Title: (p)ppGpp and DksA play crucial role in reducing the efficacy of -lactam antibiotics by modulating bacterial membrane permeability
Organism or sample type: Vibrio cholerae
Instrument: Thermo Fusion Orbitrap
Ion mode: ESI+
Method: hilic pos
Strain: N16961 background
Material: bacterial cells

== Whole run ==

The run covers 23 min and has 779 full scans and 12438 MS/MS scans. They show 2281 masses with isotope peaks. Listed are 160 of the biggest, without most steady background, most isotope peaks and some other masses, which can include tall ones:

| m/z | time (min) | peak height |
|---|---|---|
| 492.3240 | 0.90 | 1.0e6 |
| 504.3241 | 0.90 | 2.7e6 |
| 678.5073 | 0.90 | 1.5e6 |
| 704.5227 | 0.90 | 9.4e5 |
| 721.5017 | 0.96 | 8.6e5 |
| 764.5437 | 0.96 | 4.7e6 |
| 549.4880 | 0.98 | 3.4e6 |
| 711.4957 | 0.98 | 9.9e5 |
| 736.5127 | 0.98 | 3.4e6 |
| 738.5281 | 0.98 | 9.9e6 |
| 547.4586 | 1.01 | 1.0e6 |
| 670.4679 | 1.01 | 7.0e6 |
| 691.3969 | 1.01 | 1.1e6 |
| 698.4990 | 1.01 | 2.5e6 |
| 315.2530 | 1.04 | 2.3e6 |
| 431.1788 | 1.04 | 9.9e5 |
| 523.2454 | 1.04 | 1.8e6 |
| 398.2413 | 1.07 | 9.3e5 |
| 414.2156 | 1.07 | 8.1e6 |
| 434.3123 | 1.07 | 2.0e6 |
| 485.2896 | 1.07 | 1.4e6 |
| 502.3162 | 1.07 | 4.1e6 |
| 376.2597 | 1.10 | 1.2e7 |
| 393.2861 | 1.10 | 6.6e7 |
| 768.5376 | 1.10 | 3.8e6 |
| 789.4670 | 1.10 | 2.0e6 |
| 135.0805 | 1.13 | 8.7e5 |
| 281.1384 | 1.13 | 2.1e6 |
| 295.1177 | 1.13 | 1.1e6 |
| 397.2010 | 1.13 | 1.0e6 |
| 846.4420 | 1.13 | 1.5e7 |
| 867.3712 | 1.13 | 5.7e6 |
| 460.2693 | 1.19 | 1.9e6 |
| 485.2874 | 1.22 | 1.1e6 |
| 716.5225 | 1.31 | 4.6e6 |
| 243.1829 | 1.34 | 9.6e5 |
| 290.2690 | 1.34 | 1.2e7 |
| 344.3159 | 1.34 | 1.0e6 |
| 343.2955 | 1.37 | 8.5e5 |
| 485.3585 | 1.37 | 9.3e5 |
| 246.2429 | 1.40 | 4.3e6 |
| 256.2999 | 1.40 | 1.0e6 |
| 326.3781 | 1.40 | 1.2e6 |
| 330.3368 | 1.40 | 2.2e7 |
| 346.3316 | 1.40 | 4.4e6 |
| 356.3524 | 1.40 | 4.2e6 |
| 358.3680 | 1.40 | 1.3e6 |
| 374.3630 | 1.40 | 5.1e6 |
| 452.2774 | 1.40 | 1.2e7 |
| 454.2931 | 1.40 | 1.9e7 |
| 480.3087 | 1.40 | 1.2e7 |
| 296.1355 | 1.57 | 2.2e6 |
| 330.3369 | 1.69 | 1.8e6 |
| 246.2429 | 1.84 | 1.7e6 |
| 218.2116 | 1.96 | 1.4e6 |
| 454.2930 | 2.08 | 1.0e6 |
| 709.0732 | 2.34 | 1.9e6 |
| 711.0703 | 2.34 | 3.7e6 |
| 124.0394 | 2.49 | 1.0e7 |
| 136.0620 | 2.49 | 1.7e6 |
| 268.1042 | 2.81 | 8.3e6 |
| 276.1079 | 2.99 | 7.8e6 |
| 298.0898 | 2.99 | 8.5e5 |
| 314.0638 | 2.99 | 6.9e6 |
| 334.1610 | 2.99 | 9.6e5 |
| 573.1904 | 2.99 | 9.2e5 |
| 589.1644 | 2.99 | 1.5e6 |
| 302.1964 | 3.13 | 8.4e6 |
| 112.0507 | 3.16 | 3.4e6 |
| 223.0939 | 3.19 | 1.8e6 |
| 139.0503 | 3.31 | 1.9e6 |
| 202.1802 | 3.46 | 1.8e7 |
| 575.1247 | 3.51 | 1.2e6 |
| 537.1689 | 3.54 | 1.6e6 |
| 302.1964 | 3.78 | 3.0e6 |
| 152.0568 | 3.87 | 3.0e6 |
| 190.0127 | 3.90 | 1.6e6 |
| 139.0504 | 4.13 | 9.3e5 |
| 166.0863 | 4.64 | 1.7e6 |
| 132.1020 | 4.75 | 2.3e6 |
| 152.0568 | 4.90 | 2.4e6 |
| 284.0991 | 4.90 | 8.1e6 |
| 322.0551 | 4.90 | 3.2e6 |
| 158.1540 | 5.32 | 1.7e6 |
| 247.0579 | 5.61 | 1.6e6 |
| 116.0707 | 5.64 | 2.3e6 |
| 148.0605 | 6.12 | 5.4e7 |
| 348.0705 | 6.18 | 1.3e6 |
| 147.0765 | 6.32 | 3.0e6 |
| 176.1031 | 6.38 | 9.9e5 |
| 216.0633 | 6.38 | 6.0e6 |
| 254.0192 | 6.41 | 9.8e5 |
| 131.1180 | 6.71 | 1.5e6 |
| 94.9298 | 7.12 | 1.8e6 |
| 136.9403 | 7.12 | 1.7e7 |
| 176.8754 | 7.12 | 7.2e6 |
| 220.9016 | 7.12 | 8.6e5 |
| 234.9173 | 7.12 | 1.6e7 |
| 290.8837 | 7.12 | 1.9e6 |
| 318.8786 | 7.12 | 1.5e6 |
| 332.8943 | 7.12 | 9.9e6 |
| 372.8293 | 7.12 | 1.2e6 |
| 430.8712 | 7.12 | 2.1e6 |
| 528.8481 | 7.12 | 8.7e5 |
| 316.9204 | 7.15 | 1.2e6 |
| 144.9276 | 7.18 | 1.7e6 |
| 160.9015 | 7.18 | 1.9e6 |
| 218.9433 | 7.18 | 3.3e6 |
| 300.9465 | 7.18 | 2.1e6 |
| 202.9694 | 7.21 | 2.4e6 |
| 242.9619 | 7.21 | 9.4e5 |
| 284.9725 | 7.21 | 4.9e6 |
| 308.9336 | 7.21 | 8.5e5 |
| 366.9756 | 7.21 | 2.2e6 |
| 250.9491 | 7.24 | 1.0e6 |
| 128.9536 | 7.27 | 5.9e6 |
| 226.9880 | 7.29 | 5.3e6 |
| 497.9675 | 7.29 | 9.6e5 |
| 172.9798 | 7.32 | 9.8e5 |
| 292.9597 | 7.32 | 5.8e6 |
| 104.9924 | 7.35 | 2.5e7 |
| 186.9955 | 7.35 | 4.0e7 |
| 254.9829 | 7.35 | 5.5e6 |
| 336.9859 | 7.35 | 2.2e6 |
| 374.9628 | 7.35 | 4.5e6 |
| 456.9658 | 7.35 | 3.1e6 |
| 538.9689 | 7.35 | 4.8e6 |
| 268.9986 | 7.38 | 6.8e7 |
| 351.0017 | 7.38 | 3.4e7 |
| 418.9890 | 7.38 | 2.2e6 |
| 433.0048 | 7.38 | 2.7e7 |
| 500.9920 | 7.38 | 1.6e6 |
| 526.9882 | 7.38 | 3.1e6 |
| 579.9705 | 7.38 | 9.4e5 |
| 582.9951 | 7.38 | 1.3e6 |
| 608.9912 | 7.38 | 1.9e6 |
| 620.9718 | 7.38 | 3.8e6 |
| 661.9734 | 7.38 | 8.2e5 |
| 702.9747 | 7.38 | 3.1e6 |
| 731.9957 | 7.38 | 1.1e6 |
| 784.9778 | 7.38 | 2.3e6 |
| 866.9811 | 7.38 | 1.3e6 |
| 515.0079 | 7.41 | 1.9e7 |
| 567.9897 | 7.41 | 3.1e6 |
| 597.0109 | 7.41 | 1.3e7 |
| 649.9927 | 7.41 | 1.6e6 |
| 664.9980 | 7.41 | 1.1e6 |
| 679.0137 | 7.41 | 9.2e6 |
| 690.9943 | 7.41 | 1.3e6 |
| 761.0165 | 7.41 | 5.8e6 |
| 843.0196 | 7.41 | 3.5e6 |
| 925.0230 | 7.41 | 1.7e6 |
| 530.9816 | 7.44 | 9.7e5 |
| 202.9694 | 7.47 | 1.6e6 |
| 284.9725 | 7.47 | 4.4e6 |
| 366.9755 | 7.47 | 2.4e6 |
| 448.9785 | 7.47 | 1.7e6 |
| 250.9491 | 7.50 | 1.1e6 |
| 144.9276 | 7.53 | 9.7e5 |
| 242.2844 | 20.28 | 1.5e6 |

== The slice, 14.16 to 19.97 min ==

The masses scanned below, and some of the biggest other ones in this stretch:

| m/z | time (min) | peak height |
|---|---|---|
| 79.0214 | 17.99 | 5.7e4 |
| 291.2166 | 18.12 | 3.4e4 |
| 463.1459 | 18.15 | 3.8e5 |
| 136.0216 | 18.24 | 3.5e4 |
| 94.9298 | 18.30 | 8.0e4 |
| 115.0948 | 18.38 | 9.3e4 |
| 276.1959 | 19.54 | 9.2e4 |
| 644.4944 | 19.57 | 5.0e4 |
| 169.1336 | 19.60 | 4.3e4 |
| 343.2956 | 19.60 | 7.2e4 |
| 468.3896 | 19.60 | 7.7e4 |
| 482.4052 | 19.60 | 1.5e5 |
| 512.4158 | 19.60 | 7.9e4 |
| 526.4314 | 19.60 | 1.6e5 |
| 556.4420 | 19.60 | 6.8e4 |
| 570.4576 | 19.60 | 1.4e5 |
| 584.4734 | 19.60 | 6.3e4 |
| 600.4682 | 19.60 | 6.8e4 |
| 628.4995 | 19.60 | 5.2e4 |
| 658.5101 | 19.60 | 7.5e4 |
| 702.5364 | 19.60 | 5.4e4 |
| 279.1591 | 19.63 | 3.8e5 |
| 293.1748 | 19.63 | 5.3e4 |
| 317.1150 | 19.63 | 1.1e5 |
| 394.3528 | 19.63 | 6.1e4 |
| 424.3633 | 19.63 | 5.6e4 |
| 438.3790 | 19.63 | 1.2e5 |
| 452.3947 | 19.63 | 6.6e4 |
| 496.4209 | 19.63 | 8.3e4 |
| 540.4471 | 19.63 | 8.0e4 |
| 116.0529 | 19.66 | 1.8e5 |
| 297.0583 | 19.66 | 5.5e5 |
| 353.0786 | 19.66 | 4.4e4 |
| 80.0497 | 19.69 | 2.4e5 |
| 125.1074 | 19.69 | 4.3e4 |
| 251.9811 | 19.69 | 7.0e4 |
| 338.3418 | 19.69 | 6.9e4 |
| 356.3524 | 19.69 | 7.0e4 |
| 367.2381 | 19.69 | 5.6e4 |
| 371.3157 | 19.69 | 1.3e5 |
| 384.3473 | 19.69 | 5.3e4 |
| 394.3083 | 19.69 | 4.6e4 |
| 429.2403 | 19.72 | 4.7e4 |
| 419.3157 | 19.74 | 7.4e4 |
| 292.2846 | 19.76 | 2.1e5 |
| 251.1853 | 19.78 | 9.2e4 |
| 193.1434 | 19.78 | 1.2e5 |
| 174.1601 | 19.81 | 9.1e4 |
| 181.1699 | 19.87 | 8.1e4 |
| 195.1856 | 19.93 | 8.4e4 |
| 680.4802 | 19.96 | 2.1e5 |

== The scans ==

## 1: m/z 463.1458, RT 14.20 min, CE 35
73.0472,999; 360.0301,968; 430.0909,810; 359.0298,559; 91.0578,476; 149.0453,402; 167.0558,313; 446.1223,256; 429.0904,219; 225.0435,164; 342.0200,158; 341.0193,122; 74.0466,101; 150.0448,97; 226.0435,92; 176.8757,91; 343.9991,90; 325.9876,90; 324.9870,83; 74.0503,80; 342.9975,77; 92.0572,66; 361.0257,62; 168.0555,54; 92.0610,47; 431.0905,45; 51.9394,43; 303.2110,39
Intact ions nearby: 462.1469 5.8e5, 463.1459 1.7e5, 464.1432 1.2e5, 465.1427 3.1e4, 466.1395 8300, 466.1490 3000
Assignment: Reads as siloxane background ion.

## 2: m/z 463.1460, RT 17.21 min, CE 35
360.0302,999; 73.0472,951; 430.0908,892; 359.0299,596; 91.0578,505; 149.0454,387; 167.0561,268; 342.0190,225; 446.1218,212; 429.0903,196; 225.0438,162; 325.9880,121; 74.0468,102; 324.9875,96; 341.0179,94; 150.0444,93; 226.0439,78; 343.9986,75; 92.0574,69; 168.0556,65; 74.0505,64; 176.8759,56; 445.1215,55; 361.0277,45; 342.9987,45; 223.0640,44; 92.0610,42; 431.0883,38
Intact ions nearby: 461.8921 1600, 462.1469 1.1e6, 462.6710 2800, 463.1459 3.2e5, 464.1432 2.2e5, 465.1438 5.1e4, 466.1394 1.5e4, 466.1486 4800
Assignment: Reads as siloxane background ion.

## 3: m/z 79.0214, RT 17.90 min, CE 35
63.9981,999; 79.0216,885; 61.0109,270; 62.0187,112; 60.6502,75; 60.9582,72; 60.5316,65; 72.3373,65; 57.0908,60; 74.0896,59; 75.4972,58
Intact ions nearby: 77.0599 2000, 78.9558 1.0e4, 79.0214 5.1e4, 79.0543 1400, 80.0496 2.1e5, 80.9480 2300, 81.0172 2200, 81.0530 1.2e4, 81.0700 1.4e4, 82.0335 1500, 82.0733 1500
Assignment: Tentatively Dimethyl sulfoxide, C[S+](C)[O-] (C2H6OS, [M+H]+).
Annotated peaks:
- 61.0109 C2H5S+ loss of H2O
- 79.0216 C2H7OS+ (precursor)
Candidates for C2H6OS [M+H]+, with the chance of each:
- 69% Dimethyl sulfoxide, C[S+](C)[O-]
- 31% none of these

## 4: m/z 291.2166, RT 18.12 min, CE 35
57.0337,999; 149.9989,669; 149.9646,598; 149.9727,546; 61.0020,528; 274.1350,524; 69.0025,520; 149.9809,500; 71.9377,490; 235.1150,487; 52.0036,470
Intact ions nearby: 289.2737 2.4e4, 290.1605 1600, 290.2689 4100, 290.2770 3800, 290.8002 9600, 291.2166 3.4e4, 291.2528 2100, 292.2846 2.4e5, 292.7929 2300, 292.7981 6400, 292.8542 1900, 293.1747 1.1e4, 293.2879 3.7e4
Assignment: Tentative composition C15H31O5+. Some main peaks are unassigned, so the spectrum may be mixed.

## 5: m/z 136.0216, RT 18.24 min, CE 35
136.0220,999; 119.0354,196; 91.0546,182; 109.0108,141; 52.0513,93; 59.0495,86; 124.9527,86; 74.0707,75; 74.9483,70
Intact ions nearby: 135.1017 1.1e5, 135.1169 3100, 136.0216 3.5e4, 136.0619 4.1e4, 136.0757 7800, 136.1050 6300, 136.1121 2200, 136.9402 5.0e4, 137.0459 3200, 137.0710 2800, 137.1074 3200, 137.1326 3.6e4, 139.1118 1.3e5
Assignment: Ion formula C7H6NS+; adduct and structure open. This scan alone may not settle the call. The spectrum may be mixed.

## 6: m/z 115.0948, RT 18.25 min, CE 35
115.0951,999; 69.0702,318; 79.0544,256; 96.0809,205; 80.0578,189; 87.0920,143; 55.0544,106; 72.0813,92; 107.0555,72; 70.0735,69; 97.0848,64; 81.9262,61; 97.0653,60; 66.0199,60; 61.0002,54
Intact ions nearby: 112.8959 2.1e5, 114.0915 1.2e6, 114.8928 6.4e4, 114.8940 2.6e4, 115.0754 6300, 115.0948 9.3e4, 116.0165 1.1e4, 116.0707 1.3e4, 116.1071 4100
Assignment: Tentatively Caprolactam, OC1=NCCCCC1 (C6H11NO, [M+H]+). What was isolated is the M+1 isotope of that ion. The spectrum may be mixed.

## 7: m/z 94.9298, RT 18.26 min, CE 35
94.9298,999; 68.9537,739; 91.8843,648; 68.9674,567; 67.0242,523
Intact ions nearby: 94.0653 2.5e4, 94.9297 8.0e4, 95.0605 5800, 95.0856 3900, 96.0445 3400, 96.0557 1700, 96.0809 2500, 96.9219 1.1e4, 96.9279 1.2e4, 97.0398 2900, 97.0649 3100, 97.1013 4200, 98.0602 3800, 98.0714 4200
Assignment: Reads as inorganic or metal-containing ion.

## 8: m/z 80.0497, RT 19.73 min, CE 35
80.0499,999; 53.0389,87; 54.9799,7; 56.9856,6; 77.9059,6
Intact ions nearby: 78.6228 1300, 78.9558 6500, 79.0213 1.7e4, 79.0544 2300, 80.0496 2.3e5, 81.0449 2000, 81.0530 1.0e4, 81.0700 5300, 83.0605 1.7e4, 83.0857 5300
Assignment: Ion formula C5H6N+; adduct and structure open.
Annotated peaks:
- 53.0389 C4H5+ loss of HCN
- 80.0499 C5H6N+ (precursor)

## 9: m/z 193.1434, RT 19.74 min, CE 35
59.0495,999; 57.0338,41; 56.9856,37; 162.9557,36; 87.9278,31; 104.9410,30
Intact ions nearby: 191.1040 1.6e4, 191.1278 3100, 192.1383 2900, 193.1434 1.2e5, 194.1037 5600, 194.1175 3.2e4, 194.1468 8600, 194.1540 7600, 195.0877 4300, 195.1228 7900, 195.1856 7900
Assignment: Ion formula C9H21O4+; adduct and structure open.
Annotated peaks:
- 57.0338 C3H5O+
- 59.0495 C3H7O+ loss of C6H14O3
Candidates for C9H20O4 [M+H]+, with the chance of each:
- 25% 2-[2-(2-hydroxypropoxy)propoxy]propan-1-ol, CC(O)COC(C)COC(C)CO
- 13% 3-[3-(3-hydroxypropoxy)propoxy]propan-1-ol, OCCCOCCCOCCCO
- 3% CC(CO)OCCCOCCCO (in silico)
- 59% none of these

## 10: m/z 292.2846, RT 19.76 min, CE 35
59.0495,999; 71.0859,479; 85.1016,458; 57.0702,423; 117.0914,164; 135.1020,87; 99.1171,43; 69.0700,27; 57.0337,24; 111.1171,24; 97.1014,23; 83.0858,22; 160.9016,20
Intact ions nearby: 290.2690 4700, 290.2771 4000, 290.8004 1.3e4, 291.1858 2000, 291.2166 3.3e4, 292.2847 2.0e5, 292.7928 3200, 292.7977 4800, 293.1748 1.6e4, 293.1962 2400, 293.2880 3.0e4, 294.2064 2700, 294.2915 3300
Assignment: Ion C16H38NO3+, likely [M+NH4]+ of C16H34O3; structure open.
Annotated peaks:
- 57.0702 C4H9+
- 59.0495 C3H7O+
- 71.0859 C5H11+
- 85.1016 C6H13+
- 99.1171 C7H15+
- 117.0914 C6H13O2+
- 135.1020 C6H15O3+ loss of C10H23N

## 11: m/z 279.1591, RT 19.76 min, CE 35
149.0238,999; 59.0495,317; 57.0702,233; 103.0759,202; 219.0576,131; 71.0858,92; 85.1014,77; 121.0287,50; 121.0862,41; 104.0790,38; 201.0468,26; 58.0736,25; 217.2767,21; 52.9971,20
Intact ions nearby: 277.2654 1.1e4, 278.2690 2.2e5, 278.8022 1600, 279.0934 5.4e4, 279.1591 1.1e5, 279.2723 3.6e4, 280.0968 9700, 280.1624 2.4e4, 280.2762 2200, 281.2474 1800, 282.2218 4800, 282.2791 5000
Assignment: Ion C16H23O4+; neutral C16H22O4, RDBE 6; structure open.
Annotated peaks:
- 57.0702 C4H9+
- 59.0495 C3H7O+
- 71.0858 C5H11+
- 85.1014 C6H13+ loss of C10H10O4
- 103.0759 C5H11O2+ loss of C11H12O2
- 121.0287 C7H5O2+ loss of C9H18O2
- 121.0862 C5H13O3+ loss of C11H10O
- 149.0238 C8H5O3+ loss of C8H18O

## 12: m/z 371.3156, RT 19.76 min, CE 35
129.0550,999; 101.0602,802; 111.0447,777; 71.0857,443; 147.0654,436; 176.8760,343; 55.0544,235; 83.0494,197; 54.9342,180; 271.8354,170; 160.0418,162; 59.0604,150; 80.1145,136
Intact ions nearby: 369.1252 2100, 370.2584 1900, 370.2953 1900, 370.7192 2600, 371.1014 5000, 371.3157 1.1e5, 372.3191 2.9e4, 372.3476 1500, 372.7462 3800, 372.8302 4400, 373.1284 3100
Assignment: Level 3: C22H42O4 | [M+H]+ | Di(2-ethylhexyl) adipate or isomer | C(CC)CC(CC)COC(=O)CCCCC(=O)OCC(CC)CCCC. (Lipids and lipid-like molecules > Fatty Acyls).
Annotated peaks:
- 55.0544 C4H7+
- 71.0857 C5H11+
- 83.0494 C5H7O+
- 101.0602 C5H9O2+
- 111.0447 C6H7O2+
- 129.0550 C6H9O3+
- 147.0654 C6H11O4+

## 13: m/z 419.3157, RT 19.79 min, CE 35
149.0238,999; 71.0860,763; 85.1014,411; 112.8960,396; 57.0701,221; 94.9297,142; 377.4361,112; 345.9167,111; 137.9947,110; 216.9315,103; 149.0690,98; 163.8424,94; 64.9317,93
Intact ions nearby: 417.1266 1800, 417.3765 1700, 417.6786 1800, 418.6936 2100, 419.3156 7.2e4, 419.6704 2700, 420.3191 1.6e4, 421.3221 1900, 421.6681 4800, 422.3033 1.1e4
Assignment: Ion C26H43O4+, likely [M+H]+ of C26H42O4; structure open. Likely class: Benzene and substituted derivatives.
Annotated peaks:
- 57.0701 C4H9+
- 71.0860 C5H11+
- 85.1014 C6H13+
- 149.0238 C8H5O3+

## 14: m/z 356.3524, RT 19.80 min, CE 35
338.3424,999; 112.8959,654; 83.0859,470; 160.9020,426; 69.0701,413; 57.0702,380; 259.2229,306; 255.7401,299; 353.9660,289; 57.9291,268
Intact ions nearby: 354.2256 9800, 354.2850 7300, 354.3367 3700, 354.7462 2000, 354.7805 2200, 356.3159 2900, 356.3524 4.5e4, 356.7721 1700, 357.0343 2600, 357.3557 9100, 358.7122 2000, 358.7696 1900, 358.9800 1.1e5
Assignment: Ion formula C22H46NO2+; adduct and structure open.
Annotated peaks:
- 57.0702 C4H9+
- 69.0701 C5H9+
- 83.0859 C6H11+
- 338.3424 C22H44NO+ loss of H2O

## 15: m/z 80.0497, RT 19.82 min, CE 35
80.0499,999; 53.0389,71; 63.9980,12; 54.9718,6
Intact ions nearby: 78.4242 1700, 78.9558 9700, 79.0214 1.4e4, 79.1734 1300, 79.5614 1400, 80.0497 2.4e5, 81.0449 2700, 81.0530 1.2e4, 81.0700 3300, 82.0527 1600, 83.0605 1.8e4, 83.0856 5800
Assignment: Ion formula C5H6N+; adduct and structure open.
Annotated peaks:
- 53.0389 C4H5+ loss of HCN
- 80.0499 C5H6N+ (precursor)

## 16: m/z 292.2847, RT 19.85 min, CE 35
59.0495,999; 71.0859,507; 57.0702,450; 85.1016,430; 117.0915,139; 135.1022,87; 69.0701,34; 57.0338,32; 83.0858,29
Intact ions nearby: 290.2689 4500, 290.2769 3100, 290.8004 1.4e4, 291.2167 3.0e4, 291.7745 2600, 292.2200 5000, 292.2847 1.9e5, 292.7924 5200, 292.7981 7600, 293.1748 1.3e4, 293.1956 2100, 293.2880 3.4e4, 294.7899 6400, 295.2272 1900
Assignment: Ion C16H38NO3+, likely [M+NH4]+ of C16H34O3; structure open.
Annotated peaks:
- 57.0702 C4H9+
- 59.0495 C3H7O+
- 71.0859 C5H11+
- 85.1016 C6H13+
- 117.0915 C6H13O2+
- 135.1022 C6H15O3+ loss of C10H23N

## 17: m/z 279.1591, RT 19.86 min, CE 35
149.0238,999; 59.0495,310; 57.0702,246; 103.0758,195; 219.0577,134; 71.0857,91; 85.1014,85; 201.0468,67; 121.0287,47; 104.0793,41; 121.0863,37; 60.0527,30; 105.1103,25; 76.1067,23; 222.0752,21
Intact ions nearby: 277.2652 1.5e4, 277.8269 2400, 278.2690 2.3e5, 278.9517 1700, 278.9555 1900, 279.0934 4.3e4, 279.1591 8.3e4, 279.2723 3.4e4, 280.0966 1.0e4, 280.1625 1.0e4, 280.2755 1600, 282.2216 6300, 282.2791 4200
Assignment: Level 4: C16H22O4 | [M+H]+.
Annotated peaks:
- 57.0702 C4H9+
- 59.0495 C3H7O+
- 71.0857 C5H11+
- 85.1014 C6H13+ loss of C10H10O4
- 103.0758 C5H11O2+ loss of C11H12O2
- 121.0287 C7H5O2+ loss of C9H18O2
- 149.0238 C8H5O3+ loss of C8H18O

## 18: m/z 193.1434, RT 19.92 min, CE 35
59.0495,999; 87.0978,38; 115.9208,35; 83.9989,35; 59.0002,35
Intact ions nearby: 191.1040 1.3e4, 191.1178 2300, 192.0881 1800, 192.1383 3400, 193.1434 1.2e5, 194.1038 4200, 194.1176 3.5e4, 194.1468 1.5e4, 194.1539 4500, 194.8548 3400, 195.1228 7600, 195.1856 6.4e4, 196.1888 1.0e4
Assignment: Ion formula C9H21O4+; adduct and structure open.
Annotated peaks:
- 59.0495 C3H7O+ loss of C6H14O3

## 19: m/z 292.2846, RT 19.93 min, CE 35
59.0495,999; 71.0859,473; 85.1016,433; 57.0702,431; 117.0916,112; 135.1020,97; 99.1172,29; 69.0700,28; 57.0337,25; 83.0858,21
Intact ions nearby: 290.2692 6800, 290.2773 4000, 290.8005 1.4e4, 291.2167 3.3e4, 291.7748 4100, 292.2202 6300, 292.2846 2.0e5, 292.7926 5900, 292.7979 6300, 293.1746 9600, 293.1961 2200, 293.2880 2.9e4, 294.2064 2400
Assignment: Ion C16H38NO3+, likely [M+NH4]+ of C16H34O3; structure open.
Annotated peaks:
- 57.0702 C4H9+
- 59.0495 C3H7O+
- 71.0859 C5H11+
- 85.1016 C6H13+
- 117.0916 C6H13O2+
- 135.1020 C6H15O3+ loss of C10H23N

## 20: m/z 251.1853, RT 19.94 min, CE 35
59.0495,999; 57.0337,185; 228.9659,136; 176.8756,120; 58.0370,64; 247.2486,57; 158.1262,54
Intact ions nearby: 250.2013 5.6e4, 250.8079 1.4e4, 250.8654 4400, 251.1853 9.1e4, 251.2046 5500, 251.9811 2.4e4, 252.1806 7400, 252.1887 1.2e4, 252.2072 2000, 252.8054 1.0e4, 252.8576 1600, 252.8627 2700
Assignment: Ion formula C12H27O5+; adduct and structure open. This ion alone may not settle the call.
Annotated peaks:
- 57.0337 C3H5O+
- 59.0495 C3H7O+ loss of C9H20O4

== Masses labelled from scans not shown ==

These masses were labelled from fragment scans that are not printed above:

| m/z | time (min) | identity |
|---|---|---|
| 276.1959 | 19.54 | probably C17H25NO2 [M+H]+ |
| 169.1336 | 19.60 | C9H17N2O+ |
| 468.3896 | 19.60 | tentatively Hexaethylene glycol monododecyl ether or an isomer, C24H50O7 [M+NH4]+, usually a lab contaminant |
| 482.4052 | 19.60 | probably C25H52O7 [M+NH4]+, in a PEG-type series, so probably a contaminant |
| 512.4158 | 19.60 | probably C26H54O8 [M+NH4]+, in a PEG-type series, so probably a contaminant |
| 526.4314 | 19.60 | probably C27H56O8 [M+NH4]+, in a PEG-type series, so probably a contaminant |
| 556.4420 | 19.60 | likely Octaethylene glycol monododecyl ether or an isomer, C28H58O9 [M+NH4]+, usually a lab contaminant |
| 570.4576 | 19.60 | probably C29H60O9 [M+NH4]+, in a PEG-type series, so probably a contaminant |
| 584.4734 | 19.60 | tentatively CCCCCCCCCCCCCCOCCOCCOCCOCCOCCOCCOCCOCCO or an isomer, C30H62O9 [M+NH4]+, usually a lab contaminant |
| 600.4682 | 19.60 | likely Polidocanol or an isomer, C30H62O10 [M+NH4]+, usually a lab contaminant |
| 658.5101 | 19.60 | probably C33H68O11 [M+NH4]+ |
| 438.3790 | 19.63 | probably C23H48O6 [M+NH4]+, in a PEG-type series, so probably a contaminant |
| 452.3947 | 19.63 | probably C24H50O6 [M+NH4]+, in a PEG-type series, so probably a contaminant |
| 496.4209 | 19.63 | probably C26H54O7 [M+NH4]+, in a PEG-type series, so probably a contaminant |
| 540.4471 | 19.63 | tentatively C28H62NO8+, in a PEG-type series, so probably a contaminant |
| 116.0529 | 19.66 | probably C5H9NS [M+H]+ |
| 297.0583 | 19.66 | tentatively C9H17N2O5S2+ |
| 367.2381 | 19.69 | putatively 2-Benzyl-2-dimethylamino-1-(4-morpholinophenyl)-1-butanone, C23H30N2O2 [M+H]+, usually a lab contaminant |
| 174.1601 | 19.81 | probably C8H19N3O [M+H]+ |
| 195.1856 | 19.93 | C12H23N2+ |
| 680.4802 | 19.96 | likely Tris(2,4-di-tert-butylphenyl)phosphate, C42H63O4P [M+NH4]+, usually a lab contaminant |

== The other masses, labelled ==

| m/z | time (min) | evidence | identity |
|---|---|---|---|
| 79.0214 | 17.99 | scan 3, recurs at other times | tentatively Dimethyl sulfoxide, C2H6OS [M+H]+, usually a lab contaminant (perhaps background, or a peak's tail) |
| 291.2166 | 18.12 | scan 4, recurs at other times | tentatively C15H31O5+ (the spectrum may be mixed) (perhaps background, or a peak's tail) |
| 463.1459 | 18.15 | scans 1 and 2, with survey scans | probably an isotope peak of 462.1469 |
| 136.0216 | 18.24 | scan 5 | probably C7H6NS+ (the spectrum may be mixed) |
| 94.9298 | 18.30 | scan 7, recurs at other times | probably an inorganic or metal-containing ion (perhaps background, or a peak's tail) |
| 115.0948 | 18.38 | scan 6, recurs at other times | perhaps an isotope peak of C6H12NO+ (perhaps background, or a peak's tail) |
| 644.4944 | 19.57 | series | likely a PEG-type polymer or detergent, in a series with steps of C2H4O |
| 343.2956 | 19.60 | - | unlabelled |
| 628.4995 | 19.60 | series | likely a PEG-type polymer or detergent, in a series with steps of C2H4O |
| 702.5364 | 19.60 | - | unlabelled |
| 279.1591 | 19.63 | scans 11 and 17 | probably C16H22O4 [M+H]+ |
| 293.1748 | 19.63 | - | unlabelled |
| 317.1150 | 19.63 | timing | probably [M+K]+ of the molecule that gives 279.1591 (C16H22O4) |
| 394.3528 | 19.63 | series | likely a PEG-type polymer or detergent, in a series with steps of C2H4O |
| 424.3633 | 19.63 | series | likely a PEG-type polymer or detergent, in a series with steps of C2H4O |
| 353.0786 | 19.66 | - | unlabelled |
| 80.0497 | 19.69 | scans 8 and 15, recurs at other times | C5H6N+ (perhaps background, or a peak's tail) |
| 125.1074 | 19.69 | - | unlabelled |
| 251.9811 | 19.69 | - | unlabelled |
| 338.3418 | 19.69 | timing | probably [M+H-H2O]+ of the molecule that gives 356.3524 (C22H45NO2) |
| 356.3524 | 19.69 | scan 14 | C22H46NO2+, which with 394.3083 and 338.3418 fits [M+H]+ of C22H45NO2 |
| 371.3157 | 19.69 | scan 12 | tentatively Di(2-ethylhexyl) adipate or an isomer, C22H42O4 [M+H]+, usually a lab contaminant |
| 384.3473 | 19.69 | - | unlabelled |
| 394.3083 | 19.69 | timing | probably [M+K]+ of the molecule that gives 356.3524 (C22H45NO2) |
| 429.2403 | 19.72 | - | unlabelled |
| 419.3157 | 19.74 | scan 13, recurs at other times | probably C26H42O4 [M+H]+ (perhaps background, or a peak's tail) |
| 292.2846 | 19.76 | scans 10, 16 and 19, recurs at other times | probably C16H34O3 [M+NH4]+ (perhaps background, or a peak's tail) |
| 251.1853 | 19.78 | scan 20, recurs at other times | probably C12H27O5+ (perhaps background, or a peak's tail) |
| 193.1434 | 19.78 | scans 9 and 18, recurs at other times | C9H21O4+ (perhaps background, or a peak's tail) |
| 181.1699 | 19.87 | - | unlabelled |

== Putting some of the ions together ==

- At 19.63 min, 2 masses probably come from one molecule, C16H22O4: 279.1591 [M+H]+ and 317.1150 [M+K]+.
- At 19.69 min, 3 masses probably come from one molecule, C22H45NO2: 356.3524 [M+H]+, 394.3083 [M+K]+ and 338.3418 [M+H-H2O]+.